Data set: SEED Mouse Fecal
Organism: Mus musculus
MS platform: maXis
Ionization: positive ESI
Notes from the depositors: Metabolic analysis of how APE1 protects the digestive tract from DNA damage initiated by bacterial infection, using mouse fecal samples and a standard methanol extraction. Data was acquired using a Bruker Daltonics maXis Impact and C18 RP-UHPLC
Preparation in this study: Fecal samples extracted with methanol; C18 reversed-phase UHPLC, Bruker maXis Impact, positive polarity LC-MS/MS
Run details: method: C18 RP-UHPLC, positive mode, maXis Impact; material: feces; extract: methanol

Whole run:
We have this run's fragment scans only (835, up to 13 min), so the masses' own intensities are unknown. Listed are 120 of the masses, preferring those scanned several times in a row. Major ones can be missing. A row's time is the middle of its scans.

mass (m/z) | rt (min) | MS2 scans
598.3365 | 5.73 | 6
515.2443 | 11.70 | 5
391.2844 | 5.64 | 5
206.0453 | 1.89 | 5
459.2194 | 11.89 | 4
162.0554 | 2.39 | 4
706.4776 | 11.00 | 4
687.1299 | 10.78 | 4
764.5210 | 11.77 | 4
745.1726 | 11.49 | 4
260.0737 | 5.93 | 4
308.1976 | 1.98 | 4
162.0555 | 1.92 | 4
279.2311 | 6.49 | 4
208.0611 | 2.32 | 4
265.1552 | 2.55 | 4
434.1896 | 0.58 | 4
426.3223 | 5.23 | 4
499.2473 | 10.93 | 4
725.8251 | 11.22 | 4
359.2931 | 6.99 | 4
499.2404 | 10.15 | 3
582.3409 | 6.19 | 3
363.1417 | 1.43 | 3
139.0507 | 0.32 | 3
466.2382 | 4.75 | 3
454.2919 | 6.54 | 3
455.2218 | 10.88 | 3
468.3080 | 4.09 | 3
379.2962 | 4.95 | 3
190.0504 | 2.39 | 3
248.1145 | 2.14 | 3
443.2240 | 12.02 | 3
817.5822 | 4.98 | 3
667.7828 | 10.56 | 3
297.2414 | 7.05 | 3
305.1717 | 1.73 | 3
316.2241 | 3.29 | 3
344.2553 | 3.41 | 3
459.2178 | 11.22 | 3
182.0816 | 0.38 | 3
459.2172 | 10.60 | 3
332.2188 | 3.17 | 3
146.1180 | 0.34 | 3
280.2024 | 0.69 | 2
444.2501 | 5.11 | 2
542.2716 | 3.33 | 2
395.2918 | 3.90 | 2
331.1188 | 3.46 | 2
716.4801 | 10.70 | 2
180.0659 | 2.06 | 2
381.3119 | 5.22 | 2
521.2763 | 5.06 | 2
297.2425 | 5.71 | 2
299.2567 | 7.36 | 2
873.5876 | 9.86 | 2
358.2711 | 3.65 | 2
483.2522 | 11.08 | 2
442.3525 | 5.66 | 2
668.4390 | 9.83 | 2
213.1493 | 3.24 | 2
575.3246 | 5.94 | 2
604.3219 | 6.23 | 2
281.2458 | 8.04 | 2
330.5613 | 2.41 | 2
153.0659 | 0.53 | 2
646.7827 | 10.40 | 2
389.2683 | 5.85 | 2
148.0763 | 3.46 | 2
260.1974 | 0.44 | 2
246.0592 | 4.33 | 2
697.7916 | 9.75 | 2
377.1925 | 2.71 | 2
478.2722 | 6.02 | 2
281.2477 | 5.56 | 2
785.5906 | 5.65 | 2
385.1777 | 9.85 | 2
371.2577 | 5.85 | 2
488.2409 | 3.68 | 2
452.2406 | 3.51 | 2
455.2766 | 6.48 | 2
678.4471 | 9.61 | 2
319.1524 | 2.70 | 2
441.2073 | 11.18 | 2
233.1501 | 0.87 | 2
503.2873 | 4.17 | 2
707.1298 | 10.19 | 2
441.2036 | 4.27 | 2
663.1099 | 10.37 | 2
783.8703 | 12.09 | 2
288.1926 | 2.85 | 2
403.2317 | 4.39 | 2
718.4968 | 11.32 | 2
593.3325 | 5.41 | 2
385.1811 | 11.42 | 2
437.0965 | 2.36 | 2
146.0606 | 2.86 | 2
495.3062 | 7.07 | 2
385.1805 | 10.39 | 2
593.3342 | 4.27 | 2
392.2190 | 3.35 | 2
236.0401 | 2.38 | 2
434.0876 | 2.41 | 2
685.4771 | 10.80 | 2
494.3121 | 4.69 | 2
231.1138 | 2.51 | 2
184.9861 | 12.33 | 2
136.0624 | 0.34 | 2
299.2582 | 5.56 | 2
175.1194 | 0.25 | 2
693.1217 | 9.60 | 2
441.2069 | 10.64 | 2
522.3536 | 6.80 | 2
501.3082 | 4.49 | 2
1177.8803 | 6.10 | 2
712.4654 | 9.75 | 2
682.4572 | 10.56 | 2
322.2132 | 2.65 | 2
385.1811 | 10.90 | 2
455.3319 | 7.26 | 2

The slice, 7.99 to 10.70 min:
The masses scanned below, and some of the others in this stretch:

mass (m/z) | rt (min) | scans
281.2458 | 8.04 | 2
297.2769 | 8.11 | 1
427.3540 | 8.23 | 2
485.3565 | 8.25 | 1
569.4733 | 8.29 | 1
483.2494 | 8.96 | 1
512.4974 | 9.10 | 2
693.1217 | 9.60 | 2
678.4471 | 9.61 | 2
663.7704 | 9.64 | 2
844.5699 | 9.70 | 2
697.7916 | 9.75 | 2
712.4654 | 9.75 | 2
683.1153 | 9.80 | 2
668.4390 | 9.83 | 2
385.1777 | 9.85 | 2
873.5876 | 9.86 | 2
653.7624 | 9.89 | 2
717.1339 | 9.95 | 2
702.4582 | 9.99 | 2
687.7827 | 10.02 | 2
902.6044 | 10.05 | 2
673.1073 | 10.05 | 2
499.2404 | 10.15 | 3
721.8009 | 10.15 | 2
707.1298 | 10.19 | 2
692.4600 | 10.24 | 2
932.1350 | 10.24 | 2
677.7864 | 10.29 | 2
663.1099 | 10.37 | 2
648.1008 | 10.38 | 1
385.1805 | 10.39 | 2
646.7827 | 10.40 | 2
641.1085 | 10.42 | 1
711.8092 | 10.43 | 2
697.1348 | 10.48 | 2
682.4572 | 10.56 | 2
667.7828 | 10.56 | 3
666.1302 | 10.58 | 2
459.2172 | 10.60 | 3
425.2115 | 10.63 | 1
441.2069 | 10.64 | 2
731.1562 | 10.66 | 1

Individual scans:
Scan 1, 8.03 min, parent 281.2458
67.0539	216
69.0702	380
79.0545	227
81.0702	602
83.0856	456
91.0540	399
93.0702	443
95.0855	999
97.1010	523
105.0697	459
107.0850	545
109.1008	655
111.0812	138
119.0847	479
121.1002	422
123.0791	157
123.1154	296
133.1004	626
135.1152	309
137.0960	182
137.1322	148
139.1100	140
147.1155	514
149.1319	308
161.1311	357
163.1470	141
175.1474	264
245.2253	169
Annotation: Neutral losses: 2 H2O to 245.2253. Composition C18H33O2+; not identified further. This scan alone may not settle the call.

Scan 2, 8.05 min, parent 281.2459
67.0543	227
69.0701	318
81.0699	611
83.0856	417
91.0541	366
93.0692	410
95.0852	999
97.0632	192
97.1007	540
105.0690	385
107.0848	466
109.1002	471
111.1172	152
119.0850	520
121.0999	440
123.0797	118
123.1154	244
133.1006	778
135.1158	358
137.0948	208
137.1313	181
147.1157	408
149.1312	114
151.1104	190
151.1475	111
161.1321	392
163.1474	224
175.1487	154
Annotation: Tentatively the lipid FA 18:1;O (C18H34O3, [M+H-H2O]+).

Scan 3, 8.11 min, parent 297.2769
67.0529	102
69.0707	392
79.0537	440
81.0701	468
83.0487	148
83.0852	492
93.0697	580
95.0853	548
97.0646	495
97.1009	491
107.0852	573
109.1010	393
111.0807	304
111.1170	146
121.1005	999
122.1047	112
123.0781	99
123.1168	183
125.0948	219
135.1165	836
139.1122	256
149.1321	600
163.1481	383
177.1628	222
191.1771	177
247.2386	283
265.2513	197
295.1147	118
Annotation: Neutral losses: CH4O to 265.2513. C19H37O2+; most likely C19H36O2 as [M+H]+. No structure assigned.

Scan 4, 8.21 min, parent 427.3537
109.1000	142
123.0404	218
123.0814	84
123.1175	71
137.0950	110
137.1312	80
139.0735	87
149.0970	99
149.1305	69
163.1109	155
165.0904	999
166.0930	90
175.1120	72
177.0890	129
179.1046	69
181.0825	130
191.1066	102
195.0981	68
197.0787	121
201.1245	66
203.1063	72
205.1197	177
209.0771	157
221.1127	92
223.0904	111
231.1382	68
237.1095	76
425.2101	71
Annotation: C29H47O2+; most likely C29H46O2 as [M+H]+. No structure assigned. This scan alone may not settle the call.
Structure candidates for C29H46O2 [M+H]+, most likely first:
CC(C)=CCCC(C)=CCCC(C)CCCC1(C)CCc2c(C)c(O)c(C)c(C)c2O1 (0.10)
Cc1c(C)c2c(c(C)c1O)CCC(C)(CCCC(C)CC=CC(C)C=CCC(C)C)O2 (0.03)
other (0.87)

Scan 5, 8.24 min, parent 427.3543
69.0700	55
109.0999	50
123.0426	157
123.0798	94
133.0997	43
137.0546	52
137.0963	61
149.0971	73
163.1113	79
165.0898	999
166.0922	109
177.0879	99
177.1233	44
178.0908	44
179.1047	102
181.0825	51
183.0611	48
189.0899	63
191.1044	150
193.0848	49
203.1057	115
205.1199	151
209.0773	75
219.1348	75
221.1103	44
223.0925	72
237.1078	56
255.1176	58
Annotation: C29H47O2+; most likely C29H46O2 as [M+H]+. No structure assigned. This scan alone may not settle the call.
Structure candidates for C29H46O2 [M+H]+, most likely first:
CC(C)=CCCC(C)=CCCC(C)CCCC1(C)CCc2c(C)c(O)c(C)c(C)c2O1 (0.10)
Cc1c(C)c2c(c(C)c1O)CCC(C)(CCCC(C)CC=CC(C)C=CCC(C)C)O2 (0.03)
other (0.87)

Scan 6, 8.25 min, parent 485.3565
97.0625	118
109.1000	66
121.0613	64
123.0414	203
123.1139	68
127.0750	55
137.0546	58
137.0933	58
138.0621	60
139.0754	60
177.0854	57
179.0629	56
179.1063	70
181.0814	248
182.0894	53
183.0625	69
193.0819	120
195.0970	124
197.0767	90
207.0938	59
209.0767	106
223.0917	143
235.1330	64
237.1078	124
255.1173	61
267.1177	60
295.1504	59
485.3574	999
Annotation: C29H50NaO4+; most likely C29H50O4 as [M+Na]+. No structure assigned. Another ion of the same compound would help confirm this.

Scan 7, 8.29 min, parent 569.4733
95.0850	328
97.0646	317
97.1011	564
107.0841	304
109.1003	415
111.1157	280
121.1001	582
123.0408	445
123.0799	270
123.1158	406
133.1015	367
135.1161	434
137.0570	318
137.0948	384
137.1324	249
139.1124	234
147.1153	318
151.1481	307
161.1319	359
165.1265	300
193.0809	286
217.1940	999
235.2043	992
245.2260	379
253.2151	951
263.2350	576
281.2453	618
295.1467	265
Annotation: Best ion formula, uncertain: C34H65O6+. Another ion of the same compound would help confirm this.

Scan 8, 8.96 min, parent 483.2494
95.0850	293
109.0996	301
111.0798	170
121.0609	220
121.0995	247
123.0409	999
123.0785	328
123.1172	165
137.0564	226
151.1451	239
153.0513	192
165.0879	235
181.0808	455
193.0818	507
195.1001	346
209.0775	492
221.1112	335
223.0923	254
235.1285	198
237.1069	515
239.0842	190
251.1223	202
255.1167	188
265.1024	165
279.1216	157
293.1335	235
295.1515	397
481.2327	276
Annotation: Candidate ion formulas, none certain: C27H35N2O6+, score 0.09.

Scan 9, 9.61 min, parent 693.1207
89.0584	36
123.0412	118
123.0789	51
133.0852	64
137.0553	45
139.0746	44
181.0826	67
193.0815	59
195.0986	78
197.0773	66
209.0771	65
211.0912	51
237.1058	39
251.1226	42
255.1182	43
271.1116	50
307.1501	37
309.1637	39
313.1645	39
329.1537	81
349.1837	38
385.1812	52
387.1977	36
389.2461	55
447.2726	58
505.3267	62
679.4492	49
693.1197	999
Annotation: Fragments with one fitting formula: 89.0584 C4H9O2+. Often a marker: 89.0584 (polyethylene glycol unit); isomers are possible.

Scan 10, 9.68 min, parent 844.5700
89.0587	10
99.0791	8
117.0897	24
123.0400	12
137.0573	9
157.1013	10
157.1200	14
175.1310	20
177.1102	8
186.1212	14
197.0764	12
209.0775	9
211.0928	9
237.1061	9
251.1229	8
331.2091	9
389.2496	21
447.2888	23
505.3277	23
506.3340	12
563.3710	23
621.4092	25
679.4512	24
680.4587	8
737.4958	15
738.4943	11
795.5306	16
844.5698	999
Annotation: Fragments with one fitting formula: 89.0587 C4H9O2+. Often a marker: 89.0587 (polyethylene glycol unit); isomers are possible.

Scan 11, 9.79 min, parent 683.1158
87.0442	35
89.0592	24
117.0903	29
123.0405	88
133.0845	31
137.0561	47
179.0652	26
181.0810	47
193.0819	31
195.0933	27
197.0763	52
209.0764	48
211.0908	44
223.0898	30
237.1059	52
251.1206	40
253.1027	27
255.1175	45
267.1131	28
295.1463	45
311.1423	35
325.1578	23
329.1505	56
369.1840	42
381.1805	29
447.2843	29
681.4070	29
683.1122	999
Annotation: Fragments with one fitting formula: 89.0592 C4H9O2+, 87.0442 C4H7O2+. Often a marker: 89.0592 (polyethylene glycol unit); isomers are possible.

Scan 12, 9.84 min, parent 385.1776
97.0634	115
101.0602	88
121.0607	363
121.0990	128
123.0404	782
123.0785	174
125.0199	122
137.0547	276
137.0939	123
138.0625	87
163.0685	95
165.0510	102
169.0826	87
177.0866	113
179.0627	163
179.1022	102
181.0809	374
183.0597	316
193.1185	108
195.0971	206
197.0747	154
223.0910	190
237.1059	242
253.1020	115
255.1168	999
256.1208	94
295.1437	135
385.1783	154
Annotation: Candidate ion formulas, none certain: C18H29N2O5S+, score 0.09.

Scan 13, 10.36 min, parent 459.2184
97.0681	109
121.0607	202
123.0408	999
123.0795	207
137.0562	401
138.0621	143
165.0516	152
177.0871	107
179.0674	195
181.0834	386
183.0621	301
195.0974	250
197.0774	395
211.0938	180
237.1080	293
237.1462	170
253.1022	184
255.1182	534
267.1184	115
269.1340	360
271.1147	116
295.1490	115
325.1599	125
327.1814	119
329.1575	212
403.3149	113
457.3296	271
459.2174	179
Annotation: Best ion formula, uncertain: C20H36NaO10+. Another ion of the same compound would help confirm this.

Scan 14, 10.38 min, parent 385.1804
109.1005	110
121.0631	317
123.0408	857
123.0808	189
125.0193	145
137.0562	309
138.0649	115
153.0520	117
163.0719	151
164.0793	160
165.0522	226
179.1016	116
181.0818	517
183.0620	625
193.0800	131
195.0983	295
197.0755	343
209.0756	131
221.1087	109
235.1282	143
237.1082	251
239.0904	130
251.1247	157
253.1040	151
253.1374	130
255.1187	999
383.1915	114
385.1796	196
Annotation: Neutral losses: C5H8O4 to 253.1374. Best ion formula, uncertain: C17H30NaO8+.

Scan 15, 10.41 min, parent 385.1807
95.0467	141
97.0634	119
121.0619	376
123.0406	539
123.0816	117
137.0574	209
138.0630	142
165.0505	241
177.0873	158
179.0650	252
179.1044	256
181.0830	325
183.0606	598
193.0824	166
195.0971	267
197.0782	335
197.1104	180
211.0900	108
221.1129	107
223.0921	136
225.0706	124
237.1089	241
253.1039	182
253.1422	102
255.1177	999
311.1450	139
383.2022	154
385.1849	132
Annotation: Best ion formula, uncertain: C17H30NaO8+.

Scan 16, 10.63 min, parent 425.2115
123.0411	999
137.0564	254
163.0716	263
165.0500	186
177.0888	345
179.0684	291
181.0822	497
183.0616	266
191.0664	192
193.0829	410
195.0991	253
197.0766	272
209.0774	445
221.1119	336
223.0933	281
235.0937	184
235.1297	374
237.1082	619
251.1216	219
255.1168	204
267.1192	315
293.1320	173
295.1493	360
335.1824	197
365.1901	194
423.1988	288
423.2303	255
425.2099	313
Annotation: Neutral losses: C2H4O2 to 365.1901. Best ion formula, uncertain: C20H34NaO8+. This scan alone may not settle the call.

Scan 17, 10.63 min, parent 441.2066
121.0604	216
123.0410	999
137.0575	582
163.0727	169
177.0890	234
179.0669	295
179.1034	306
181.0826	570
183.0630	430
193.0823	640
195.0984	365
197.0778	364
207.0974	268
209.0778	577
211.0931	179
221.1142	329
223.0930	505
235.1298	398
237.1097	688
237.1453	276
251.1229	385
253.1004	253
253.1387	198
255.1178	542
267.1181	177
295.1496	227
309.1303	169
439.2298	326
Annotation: Neutral losses: C6H10O4 to 295.1496. Best ion formula, uncertain: C20H34NaO9+. This scan alone may not settle the call.

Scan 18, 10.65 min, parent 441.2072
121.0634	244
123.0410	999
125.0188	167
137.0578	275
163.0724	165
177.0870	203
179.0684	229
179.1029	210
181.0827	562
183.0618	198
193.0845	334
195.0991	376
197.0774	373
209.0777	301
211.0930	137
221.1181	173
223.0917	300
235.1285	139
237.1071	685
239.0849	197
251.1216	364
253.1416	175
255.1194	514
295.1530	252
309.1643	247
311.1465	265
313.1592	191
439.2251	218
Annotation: Neutral losses: C5H8O4 to 309.1643, C6H10O4 to 295.1530. C20H34NaO9+; most likely C20H34O9 as [M+Na]+. No structure assigned. This scan alone may not settle the call.

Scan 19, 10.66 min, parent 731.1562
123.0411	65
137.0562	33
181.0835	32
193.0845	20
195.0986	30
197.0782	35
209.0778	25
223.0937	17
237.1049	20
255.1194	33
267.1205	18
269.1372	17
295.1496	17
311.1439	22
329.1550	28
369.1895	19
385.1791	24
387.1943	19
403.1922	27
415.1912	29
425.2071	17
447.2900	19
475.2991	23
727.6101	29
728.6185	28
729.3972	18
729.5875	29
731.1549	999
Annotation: Candidate ion formulas, none certain: C32H31N2O18+, score 0.09.

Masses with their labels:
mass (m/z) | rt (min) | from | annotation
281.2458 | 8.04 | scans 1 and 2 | tentatively FA 18:1;O, C18H34O3 [M+H-H2O]+
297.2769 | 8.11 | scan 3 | probably C19H36O2 [M+H]+
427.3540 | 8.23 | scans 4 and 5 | probably C29H46O2 [M+H]+
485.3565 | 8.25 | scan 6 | probably C29H50O4 [M+Na]+
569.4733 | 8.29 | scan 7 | tentatively C34H65O6+
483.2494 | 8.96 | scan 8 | unknown
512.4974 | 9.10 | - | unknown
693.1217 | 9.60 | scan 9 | unknown
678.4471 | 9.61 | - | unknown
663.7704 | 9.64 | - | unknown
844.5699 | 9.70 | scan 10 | unknown
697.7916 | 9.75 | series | likely an ethoxylated polymer, one of a series 44.026 Da apart in neutral mass
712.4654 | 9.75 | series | likely an ethoxylated polymer, one of a series 44.026 Da apart in neutral mass
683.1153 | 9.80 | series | likely an ethoxylated polymer, one of a series 44.026 Da apart in neutral mass
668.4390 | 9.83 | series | likely an ethoxylated polymer, one of a series 44.026 Da apart in neutral mass
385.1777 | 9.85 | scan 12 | unknown
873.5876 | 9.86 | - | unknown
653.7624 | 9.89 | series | likely an ethoxylated polymer, one of a series 44.026 Da apart in neutral mass
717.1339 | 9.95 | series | likely an ethoxylated polymer, one of a series 44.026 Da apart in neutral mass
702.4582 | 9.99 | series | likely an ethoxylated polymer, one of a series 44.026 Da apart in neutral mass
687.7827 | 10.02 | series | likely an ethoxylated polymer, one of a series 44.026 Da apart in neutral mass
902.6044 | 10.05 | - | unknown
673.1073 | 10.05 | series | likely an ethoxylated polymer, one of a series 44.026 Da apart in neutral mass
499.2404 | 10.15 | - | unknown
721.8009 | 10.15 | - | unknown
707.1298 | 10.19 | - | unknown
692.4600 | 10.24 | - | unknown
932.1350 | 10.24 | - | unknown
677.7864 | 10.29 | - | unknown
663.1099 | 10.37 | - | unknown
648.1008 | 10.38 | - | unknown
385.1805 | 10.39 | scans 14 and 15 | tentatively C17H30NaO8+
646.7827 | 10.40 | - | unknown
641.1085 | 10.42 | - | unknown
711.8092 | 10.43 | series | likely an ethoxylated polymer, one of a series 44.026 Da apart in neutral mass
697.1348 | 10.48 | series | likely an ethoxylated polymer, one of a series 44.026 Da apart in neutral mass
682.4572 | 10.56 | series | likely an ethoxylated polymer, one of a series 44.026 Da apart in neutral mass
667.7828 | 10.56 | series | likely an ethoxylated polymer, one of a series 44.026 Da apart in neutral mass
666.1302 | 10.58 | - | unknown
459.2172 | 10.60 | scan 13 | tentatively C20H36NaO10+
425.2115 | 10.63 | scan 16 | tentatively C20H34NaO8+
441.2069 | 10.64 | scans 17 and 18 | probably C20H34O9 [M+Na]+
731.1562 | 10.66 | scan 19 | unknown